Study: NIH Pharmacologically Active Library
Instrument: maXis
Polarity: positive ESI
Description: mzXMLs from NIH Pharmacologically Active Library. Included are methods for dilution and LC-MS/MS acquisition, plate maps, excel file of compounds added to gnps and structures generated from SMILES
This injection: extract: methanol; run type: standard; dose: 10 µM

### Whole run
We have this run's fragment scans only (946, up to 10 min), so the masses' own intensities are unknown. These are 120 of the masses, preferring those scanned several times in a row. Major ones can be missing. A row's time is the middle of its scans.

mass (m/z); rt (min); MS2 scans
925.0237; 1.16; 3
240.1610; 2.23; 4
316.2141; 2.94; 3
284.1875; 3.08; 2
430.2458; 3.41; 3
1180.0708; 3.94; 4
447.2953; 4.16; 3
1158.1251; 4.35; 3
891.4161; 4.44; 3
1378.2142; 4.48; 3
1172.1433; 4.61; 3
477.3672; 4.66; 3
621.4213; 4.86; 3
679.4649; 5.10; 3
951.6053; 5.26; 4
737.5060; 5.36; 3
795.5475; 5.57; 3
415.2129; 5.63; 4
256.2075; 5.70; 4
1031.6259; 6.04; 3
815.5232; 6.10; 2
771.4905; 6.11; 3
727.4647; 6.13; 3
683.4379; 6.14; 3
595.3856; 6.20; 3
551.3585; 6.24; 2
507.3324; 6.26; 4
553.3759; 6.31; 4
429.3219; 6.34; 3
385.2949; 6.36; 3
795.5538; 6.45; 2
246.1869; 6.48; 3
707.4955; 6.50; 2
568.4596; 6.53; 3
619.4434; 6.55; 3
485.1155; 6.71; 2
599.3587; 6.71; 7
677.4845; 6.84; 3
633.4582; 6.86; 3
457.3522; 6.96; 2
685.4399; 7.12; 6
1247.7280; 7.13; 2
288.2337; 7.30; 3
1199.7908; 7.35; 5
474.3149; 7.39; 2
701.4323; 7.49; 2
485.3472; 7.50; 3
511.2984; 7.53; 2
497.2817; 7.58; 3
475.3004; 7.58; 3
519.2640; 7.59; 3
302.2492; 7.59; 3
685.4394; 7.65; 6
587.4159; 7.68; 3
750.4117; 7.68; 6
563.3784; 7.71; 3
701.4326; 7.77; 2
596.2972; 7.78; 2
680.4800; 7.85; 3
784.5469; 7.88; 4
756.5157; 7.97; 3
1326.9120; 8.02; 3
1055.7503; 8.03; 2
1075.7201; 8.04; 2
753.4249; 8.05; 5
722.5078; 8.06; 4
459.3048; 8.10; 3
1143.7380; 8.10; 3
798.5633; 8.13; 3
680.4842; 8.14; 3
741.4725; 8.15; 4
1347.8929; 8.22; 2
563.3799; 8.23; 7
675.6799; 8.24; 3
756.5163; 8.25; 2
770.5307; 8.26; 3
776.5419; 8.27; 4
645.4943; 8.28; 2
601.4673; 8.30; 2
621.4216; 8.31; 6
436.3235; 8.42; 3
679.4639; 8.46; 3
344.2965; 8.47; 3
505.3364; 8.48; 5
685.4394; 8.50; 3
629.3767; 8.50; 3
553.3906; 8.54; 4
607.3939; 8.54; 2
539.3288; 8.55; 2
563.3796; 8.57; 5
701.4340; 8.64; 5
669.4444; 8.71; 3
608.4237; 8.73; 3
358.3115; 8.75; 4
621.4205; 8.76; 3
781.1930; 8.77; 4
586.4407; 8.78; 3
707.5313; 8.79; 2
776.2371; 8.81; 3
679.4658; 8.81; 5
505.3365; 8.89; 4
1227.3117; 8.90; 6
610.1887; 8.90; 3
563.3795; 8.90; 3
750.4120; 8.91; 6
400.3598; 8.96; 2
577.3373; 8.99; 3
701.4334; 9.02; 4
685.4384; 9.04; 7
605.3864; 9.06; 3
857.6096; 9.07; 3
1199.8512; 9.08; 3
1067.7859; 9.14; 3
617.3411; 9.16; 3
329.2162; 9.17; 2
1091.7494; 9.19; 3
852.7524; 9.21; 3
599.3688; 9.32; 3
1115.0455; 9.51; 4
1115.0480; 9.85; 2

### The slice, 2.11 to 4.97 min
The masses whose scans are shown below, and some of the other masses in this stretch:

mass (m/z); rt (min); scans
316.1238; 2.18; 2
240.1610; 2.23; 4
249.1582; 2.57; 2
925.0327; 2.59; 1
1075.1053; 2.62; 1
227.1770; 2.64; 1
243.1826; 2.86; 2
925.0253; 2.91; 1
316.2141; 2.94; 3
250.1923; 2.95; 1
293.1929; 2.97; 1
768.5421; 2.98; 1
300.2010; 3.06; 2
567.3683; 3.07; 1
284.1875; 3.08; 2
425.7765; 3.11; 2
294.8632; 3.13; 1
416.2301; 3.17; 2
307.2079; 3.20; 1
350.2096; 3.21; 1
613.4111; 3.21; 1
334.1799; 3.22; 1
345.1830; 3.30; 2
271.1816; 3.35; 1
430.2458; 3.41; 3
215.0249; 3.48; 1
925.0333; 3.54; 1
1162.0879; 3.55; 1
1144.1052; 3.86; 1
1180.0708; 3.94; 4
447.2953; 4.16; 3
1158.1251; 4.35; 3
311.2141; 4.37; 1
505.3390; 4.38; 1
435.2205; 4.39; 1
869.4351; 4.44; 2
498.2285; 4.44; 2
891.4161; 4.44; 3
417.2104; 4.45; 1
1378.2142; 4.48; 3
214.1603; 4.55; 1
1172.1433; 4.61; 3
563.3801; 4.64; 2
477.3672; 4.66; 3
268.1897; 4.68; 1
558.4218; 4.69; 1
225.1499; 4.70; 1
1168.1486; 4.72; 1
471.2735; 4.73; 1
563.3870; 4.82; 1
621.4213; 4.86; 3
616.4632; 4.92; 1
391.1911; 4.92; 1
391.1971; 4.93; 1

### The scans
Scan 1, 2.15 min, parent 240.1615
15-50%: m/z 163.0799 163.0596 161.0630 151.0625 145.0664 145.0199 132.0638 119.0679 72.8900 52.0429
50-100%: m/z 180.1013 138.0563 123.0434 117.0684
Tentatively isoetharine, CCC(NC(C)C)C(O)c1ccc(O)c(O)c1 or a related isomer (C13H21NO3, [M+H]+). Much of the strong signal is not assigned to this ion.

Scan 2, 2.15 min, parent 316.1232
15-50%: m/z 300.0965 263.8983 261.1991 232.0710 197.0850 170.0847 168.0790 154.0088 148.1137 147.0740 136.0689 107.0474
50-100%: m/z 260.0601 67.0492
Best ion formula, uncertain: C17H19ClN3O+. This scan alone may not settle the call. Much of the strong signal is not assigned to this ion.

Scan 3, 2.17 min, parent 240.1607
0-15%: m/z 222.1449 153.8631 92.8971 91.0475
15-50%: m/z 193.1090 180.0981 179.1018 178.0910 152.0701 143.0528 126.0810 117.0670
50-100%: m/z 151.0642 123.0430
Tentatively isoetharine, CCC(NC(C)C)C(O)c1ccc(O)c(O)c1 (C13H21NO3, [M+H]+). Much of the strong signal is not assigned to this ion.

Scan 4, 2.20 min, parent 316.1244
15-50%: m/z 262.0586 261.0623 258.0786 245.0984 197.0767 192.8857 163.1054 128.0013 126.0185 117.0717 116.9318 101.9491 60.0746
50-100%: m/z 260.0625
Best ion formula, uncertain: C17H19ClN3O+. Much of the strong signal is not assigned to this ion.

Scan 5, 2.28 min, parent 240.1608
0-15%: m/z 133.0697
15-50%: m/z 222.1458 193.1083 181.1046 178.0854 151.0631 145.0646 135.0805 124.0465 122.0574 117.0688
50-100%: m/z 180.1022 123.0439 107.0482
Tentatively isoetharine, CCC(NC(C)C)C(O)c1ccc(O)c(O)c1 (C13H21NO3, [M+H]+).
Ranked candidates for C13H21NO3 [M+H]+: isoetharine, CCC(NC(C)C)C(O)c1ccc(O)c(O)c1 0.61; not listed 0.39
Peaks: 107.0482 = C7H7O+ (loss of C6H15NO2); 117.0688 = C9H9+; 123.0439 = C7H7O2+ (loss of C6H15NO); 135.0805 = C9H11O+ (loss of C4H11NO2); 145.0646 = C10H9O+; 178.0854 = C10H12NO2+; 180.1022 = C10H14NO2+ (loss of C3H8O); 222.1458 = C13H20NO2+ (loss of H2O)

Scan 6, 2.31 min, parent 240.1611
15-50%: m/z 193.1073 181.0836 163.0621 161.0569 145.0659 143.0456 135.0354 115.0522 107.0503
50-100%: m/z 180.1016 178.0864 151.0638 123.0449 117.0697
Tentatively isoetharine, CCC(NC(C)C)C(O)c1ccc(O)c(O)c1 (C13H21NO3, [M+H]+).
Ranked candidates for C13H21NO3 [M+H]+: isoetharine, CCC(NC(C)C)C(O)c1ccc(O)c(O)c1 0.57; not listed 0.43
Peaks: 107.0503 = C7H7O+ (loss of C6H15NO2); 115.0522 = C9H7+; 117.0697 = C9H9+; 123.0449 = C7H7O2+ (loss of C6H15NO); 145.0659 = C10H9O+; 178.0864 = C10H12NO2+; 180.1016 = C10H14NO2+ (loss of C3H8O); 181.0836 = C10H13O3+ (loss of C3H9N)

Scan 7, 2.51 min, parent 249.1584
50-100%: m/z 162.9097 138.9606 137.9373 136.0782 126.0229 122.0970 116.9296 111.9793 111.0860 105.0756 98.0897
Ion formula C12H22N2NaO2+; adduct and structure open. This scan alone may not settle the call. Much of the strong signal is not assigned to this ion.

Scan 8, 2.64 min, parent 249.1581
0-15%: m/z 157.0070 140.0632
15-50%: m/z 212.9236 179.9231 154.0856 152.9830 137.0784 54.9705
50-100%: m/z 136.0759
Ion formula C12H22N2NaO2+; adduct and structure open. This scan alone may not settle the call. Much of the strong signal is not assigned to this ion.

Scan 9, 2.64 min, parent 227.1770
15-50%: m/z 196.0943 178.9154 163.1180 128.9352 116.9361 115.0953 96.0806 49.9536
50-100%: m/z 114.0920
Ion formula C12H23N2O2+; adduct and structure open. This scan alone may not settle the call. Much of the strong signal is not assigned to this ion.

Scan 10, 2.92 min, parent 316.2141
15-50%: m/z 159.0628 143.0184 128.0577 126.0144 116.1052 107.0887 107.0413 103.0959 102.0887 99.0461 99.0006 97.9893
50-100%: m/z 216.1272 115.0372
Best ion formula, uncertain: C16H30NO5+. This scan alone may not settle the call. Much of the strong signal is not assigned to this ion.

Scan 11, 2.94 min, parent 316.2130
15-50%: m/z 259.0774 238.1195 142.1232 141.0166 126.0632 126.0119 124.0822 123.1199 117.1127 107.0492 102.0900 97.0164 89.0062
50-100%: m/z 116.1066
Best ion formula, uncertain: C16H30NO5+. This scan alone may not settle the call. Much of the strong signal is not assigned to this ion.

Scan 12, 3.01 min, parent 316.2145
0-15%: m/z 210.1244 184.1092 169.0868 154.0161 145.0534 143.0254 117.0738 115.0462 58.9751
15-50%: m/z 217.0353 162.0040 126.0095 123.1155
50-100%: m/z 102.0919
Best ion formula, uncertain: C16H30NO5+. This scan alone may not settle the call.

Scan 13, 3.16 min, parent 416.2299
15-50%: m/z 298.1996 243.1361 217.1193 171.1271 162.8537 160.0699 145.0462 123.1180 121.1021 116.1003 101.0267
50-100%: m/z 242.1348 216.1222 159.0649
Ion C20H34NO8+, likely [M+H]+ of C20H33NO8; structure open. This scan alone may not settle the call.
Ranked candidates for C20H33NO8 [M+H]+: COC(=O)CCC(=O)OCCN1C(C)(C)CC(OC(=O)CCC(=O)O)CC1(C)C (in silico) 0.14; not listed 0.86
Peaks: 121.1021 = C9H13+; 123.1180 = C9H15+; 159.0649 = C7H11O4+; 216.1222 = C10H18NO4+; 217.1193 = C14H17O2+; 298.1996 = C16H28NO4+ (loss of C4H6O4)

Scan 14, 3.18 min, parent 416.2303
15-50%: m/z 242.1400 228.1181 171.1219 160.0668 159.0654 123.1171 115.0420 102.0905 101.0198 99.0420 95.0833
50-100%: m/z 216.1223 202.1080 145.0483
Ion C20H34NO8+, likely [M+H]+ of C20H33NO8; structure open. This scan alone may not settle the call.
Ranked candidates for C20H33NO8 [M+H]+: COC(=O)CCC(=O)OCCN1C(C)(C)CC(OC(=O)CCC(=O)O)CC1(C)C (in silico) 0.14; not listed 0.86
Peaks: 99.0420 = C5H7O2+; 102.0905 = C5H12NO+; 123.1171 = C9H15+; 145.0483 = C6H9O4+; 159.0654 = C7H11O4+; 202.1080 = C9H16NO4+; 216.1223 = C10H18NO4+; 242.1400 = C12H20NO4+ (loss of C8H14O4)

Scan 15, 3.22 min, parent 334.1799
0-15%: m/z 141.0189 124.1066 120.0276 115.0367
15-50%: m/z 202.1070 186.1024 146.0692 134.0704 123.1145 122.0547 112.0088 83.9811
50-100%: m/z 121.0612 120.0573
Tentatively Adiphenine, CCN(CC)CCOC(=O)C(c1ccccc1)c1ccccc1 (C20H25NO2, [M+Na]+). This ion alone may not settle the call.
Peaks: 121.0612 = C6H10NaO+

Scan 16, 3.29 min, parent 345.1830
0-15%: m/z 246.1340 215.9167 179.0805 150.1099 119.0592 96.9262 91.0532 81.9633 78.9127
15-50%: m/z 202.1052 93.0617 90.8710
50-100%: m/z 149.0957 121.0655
[M+H]+ of C19H24N2O4; probably Formoterol, COc1ccc(CC(C)NCC(O)c2ccc(O)c(NC=O)c2)cc1 or a near isomer.
Ranked candidates for C19H24N2O4 [M+H]+: Formoterol, COc1ccc(CC(C)NCC(O)c2ccc(O)c(NC=O)c2)cc1 0.34; COc1cccc(CC(C)NCC(O)c2ccc(O)c(NC=O)c2)c1 0.08; Cc1cc(CC(C)NCC(O)c2ccc(O)c(NC=O)c2)ccc1O (in silico) 0.03; not listed 0.55
Peaks: 91.0532 = C7H7+; 119.0592 = C7H7N2+; 121.0655 = C8H9O+; 149.0957 = C10H13O+ (loss of C9H12N2O3); 179.0805 = C9H11N2O2+ (loss of C10H14O2); 202.1052 = C9H16NO4+ (loss of C10H9N)

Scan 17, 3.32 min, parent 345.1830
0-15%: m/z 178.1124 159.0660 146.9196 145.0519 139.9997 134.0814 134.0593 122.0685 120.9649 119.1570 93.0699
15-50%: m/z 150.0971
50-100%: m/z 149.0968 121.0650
Tentatively Formoterol, COc1ccc(CC(C)NCC(O)c2ccc(O)c(NC=O)c2)cc1 (C19H24N2O4, [M+H]+). Likely class: Benzene and substituted derivatives.
Ranked candidates for C19H24N2O4 [M+H]+: Formoterol, COc1ccc(CC(C)NCC(O)c2ccc(O)c(NC=O)c2)cc1 0.57; COc1cccc(CC(C)NCC(O)c2ccc(O)c(NC=O)c2)c1 0.06; not listed 0.37
Peaks: 93.0699 = C7H9+; 121.0650 = C8H9O+; 134.0593 = C8H8NO+; 134.0814 = C5H12NO3+; 149.0968 = C10H13O+ (loss of C9H12N2O3); 159.0660 = C7H11O4+ (loss of C12H14N2)

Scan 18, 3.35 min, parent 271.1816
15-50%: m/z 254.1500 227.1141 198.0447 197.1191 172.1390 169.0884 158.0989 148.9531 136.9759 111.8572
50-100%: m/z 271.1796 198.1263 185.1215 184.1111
Best ion formula, uncertain: C17H23N2O+. Much of the strong signal is not assigned to this ion.

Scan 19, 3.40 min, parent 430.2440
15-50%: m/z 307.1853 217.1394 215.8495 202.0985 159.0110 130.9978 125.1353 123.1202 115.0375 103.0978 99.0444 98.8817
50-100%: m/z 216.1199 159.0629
Likely COC(=O)CCC(=O)OCCN1C(C)(C)CC(OC(=O)CCC(=O)OC)CC1(C)C (C21H35NO8, [M+H]+). This scan alone may not settle the call.
Ranked candidates for C21H35NO8 [M+H]+: COC(=O)CCC(=O)OCCN1C(C)(C)CC(OC(=O)CCC(=O)OC)CC1(C)C 0.73; not listed 0.27
Peaks: 99.0444 = C5H7O2+; 115.0375 = C5H7O3+ (*C(=O)CCC(=O)OC); 130.9978 = C4H3O5+; 159.0629 = C7H11O4+ (*CCOC(=O)CCC(=O)OC); 216.1199 = C10H18NO4+

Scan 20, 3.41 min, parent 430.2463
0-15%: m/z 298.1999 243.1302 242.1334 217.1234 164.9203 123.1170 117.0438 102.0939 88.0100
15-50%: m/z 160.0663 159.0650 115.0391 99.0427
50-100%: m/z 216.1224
Likely COC(=O)CCC(=O)OCCN1C(C)(C)CC(OC(=O)CCC(=O)OC)CC1(C)C (C21H35NO8, [M+H]+).
Ranked candidates for C21H35NO8 [M+H]+: COC(=O)CCC(=O)OCCN1C(C)(C)CC(OC(=O)CCC(=O)OC)CC1(C)C 0.74; not listed 0.26
Peaks: 99.0427 = C5H7O2+; 115.0391 = C5H7O3+ (*C(=O)CCC(=O)OC); 123.1170 = C9H15+; 159.0650 = C7H11O4+ (*CCOC(=O)CCC(=O)OC); 216.1224 = C10H18NO4+; 298.1999 = C16H28NO4+ (loss of C5H8O4)

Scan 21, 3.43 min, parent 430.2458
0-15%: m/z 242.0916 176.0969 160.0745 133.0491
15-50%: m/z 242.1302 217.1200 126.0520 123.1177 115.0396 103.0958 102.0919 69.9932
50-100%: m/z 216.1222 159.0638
Likely COC(=O)CCC(=O)OCCN1C(C)(C)CC(OC(=O)CCC(=O)OC)CC1(C)C (C21H35NO8, [M+H]+). This scan alone may not settle the call.
Ranked candidates for C21H35NO8 [M+H]+: COC(=O)CCC(=O)OCCN1C(C)(C)CC(OC(=O)CCC(=O)OC)CC1(C)C 0.73; not listed 0.27
Peaks: 69.9932 = C2NO2+; 102.0919 = C5H12NO+; 115.0396 = C5H7O3+ (*C(=O)CCC(=O)OC); 123.1177 = C9H15+; 133.0491 = C5H9O4+ (*OC(=O)CCC(=O)OC); 159.0638 = C7H11O4+ (*CCOC(=O)CCC(=O)OC); 160.0745 = C10H10NO+; 216.1222 = C10H18NO4+; 217.1200 = C14H17O2+

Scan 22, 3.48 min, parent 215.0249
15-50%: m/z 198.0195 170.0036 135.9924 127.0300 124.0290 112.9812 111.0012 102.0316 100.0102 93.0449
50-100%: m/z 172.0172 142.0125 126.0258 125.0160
C6H6N4O3S, seen as [M+H]+; assigned to Niridazole, O=C1NCCN1c1ncc([N+](=O)[O-])s1.
Ranked candidates for C6H6N4O3S [M+H]+: Niridazole, O=C1NCCN1c1ncc([N+](=O)[O-])s1 1.00; not listed 0.00
Peaks: 93.0449 = C5H5N2+ (loss of CH2N2O3S); 111.0012 = C4H3N2S+ (loss of C2H4N2O3); 112.9812 = C3HN2OS+ (loss of C3H6N2O2); 125.0160 = C5H5N2S+ (loss of CH2N2O3); 172.0172 = C5H6N3O2S+ (loss of HNCO)

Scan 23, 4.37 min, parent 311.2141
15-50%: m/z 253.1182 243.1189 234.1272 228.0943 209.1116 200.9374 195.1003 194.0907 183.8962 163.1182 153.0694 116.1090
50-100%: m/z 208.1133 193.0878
Best ion formula, uncertain: C20H27N2O+. Much of the strong signal is not assigned to this ion.

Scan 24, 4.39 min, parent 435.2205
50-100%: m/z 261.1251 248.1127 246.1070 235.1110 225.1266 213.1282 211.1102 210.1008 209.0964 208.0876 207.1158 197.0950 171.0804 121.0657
[M+H]+ of C24H31FO6; probably flunisolide, CC1(C)OC2CC3C4CC(F)C5=CC(=O)C=CC5(C)C4C(O)CC3(C)C2(C(=O)CO)O1 or a near isomer. Likely class: Steroids and steroid derivatives.
Ranked candidates for C24H31FO6 [M+H]+: flunisolide, CC1(C)OC2CC3C4CC(F)C5=CC(=O)C=CC5(C)C4C(O)CC3(C)C2(C(=O)CO)O1 0.34; Triamcinolone acetonide, CC1(C)OC2CC3C4CCC5=CC(=O)C=CC5(C)C4(F)C(O)CC3(C)C2(C(=O)CO)O1 0.11; Paramethasone acetate, CC(=O)OCC(=O)C1(O)C(C)CC2C3CC(F)C4=CC(=O)C=CC4(C)C3C(O)CC21C 0.06; CC(=O)OC1(C(=O)CO)C(C)CC2C3CCC4=CC(=O)C=CC4(C)C3(F)C(O)CC21C 0.04; not listed 0.45
Peaks: 261.1251 = C16H18FO2+ (loss of C8H14O4)

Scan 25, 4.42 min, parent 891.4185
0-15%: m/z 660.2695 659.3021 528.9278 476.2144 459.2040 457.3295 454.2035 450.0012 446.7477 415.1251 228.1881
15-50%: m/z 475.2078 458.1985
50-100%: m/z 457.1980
Elutes with scan 24, and the two masses fit one molecule, C24H31FO6, as [M+H]+ there and [2M+Na]+ here. Tentatively flunisolide, CC1(C)OC2CC3C4CC(F)C5=CC(=O)C=CC5(C)C4C(O)CC3(C)C2(C(=O)CO)O1 or a related isomer (C24H31FO6, [2M+Na]+). This ion alone may not settle the call.

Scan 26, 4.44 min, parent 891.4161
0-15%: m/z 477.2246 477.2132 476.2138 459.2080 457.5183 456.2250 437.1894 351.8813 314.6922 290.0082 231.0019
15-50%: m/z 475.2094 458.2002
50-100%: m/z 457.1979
Appears at about the same time as scan 24, and together they fit one molecule, C24H31FO6, as [M+H]+ there and [2M+Na]+ here. [2M+Na]+ of C24H31FO6; probably flunisolide, CC1(C)OC2CC3C4CC(F)C5=CC(=O)C=CC5(C)C4C(O)CC3(C)C2(C(=O)CO)O1 or a near isomer. This ion alone may not settle the call.

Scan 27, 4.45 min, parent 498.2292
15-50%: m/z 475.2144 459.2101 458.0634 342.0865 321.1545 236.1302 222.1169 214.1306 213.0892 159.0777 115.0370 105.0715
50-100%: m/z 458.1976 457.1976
Tentatively Fluspirilen, O=C1NCN(c2ccccc2)C12CCN(CCCC(c1ccc(F)cc1)c1ccc(F)cc1)CC2 (C29H31F2N3O, [M+Na]+). This ion alone may not settle the call.
Peaks: 105.0715 = C5H10FO+; 159.0777 = C9H12NaO+

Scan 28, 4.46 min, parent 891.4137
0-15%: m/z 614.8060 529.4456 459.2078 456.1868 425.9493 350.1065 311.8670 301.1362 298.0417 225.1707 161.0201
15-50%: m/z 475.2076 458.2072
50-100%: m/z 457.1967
Comes out with scan 24, and together they fit one molecule, C24H31FO6, as [M+H]+ there and [2M+Na]+ here. [2M+Na]+ of C24H31FO6; probably flunisolide, CC1(C)OC2CC3C4CC(F)C5=CC(=O)C=CC5(C)C4C(O)CC3(C)C2(C(=O)CO)O1 or a near isomer. This ion alone may not settle the call.

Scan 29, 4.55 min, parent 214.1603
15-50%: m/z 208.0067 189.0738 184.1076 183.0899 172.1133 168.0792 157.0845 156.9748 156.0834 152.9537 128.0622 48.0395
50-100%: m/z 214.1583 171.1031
Best ion formula, uncertain: C15H20N+. This scan alone may not settle the call. Much of the strong signal is not assigned to this ion.

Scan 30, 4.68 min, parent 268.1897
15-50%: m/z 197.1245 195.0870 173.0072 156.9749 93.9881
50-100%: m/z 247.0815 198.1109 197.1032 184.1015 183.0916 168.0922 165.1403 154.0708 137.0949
Best ion formula, uncertain: C15H26NO3+. This scan alone may not settle the call. Much of the strong signal is not assigned to this ion.

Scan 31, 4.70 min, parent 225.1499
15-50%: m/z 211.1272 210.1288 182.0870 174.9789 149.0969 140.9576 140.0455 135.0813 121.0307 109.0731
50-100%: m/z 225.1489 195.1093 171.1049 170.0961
Best ion formula, uncertain: C13H21O3+. This scan alone may not settle the call. Much of the strong signal is not assigned to this ion.

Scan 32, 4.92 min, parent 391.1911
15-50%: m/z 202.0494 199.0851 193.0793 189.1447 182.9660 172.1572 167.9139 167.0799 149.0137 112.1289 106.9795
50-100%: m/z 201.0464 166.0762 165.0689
Tentatively Meclizine, Cc1cccc(CN2CCN(C(c3ccccc3)c3ccc(Cl)cc3)CC2)c1 (C25H27ClN2, [M+H]+). Much of the strong signal is not assigned to this ion.

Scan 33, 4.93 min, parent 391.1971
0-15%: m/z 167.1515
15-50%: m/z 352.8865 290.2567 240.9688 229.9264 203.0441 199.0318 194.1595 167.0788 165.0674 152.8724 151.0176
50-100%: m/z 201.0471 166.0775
Tentatively Meclizine, Cc1cccc(CN2CCN(C(c3ccccc3)c3ccc(Cl)cc3)CC2)c1 (C25H27ClN2, [M+H]+). Much of the strong signal is not assigned to this ion.

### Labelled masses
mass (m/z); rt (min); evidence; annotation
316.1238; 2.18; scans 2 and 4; tentatively C17H19ClN3O+ (the spectrum may be mixed)
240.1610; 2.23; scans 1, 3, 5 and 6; tentatively isoetharine or an isomer, C13H21NO3 [M+H]+ (the spectrum may be mixed)
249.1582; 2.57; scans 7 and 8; probably C12H22N2NaO2+ (the spectrum may be mixed)
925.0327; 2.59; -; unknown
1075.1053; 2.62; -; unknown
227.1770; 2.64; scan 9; probably C12H23N2O2+ (the spectrum may be mixed)
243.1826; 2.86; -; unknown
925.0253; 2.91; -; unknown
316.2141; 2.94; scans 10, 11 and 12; tentatively C16H30NO5+ (the spectrum may be mixed)
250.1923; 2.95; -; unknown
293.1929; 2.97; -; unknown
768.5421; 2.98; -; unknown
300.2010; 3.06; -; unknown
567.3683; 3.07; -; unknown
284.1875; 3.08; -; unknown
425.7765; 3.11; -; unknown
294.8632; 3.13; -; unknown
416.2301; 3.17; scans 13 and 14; probably C20H33NO8 [M+H]+
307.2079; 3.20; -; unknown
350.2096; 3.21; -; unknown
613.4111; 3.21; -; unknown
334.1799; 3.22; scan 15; tentatively Adiphenine, C20H25NO2 [M+Na]+
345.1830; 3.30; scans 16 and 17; likely Formoterol or an isomer, C19H24N2O4 [M+H]+
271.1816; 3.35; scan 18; tentatively C17H23N2O+ (the spectrum may be mixed)
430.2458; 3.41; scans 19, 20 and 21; likely COC(=O)CCC(=O)OCCN1C(C)(C)CC(OC(=O)CCC(=O)OC)CC1(C)C, C21H35NO8 [M+H]+, usually a lab contaminant
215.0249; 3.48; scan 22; Niridazole, C6H6N4O3S [M+H]+
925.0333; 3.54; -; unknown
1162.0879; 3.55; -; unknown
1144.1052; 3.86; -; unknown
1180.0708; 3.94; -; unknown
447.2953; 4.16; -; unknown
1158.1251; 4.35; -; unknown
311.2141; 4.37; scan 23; tentatively C20H27N2O+ (the spectrum may be mixed)
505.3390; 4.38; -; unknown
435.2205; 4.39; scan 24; likely flunisolide or an isomer, C24H31FO6 [M+H]+
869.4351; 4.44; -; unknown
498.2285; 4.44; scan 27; tentatively Fluspirilen, C29H31F2N3O [M+Na]+
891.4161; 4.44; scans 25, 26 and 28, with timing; probably [2M+Na]+ of the molecule that gives 435.2205 (likely flunisolide or an isomer)
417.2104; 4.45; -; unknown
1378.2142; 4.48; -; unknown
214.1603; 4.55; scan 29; tentatively C15H20N+ (the spectrum may be mixed)
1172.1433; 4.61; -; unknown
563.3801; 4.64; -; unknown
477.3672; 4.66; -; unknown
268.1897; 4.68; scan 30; tentatively C15H26NO3+ (the spectrum may be mixed)
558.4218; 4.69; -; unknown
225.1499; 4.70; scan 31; tentatively C13H21O3+ (the spectrum may be mixed)
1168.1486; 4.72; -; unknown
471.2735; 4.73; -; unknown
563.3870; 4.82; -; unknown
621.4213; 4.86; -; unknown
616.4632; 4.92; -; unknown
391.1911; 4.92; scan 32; tentatively Meclizine, C25H27ClN2 [M+H]+ (the spectrum may be mixed)
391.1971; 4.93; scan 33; tentatively Meclizine, C25H27ClN2 [M+H]+ (the spectrum may be mixed)

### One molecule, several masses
- At 4.39 min, 2 masses probably come from one molecule, likely flunisolide or an isomer (C24H31FO6): 435.2205 [M+H]+ and 891.4161 [2M+Na]+.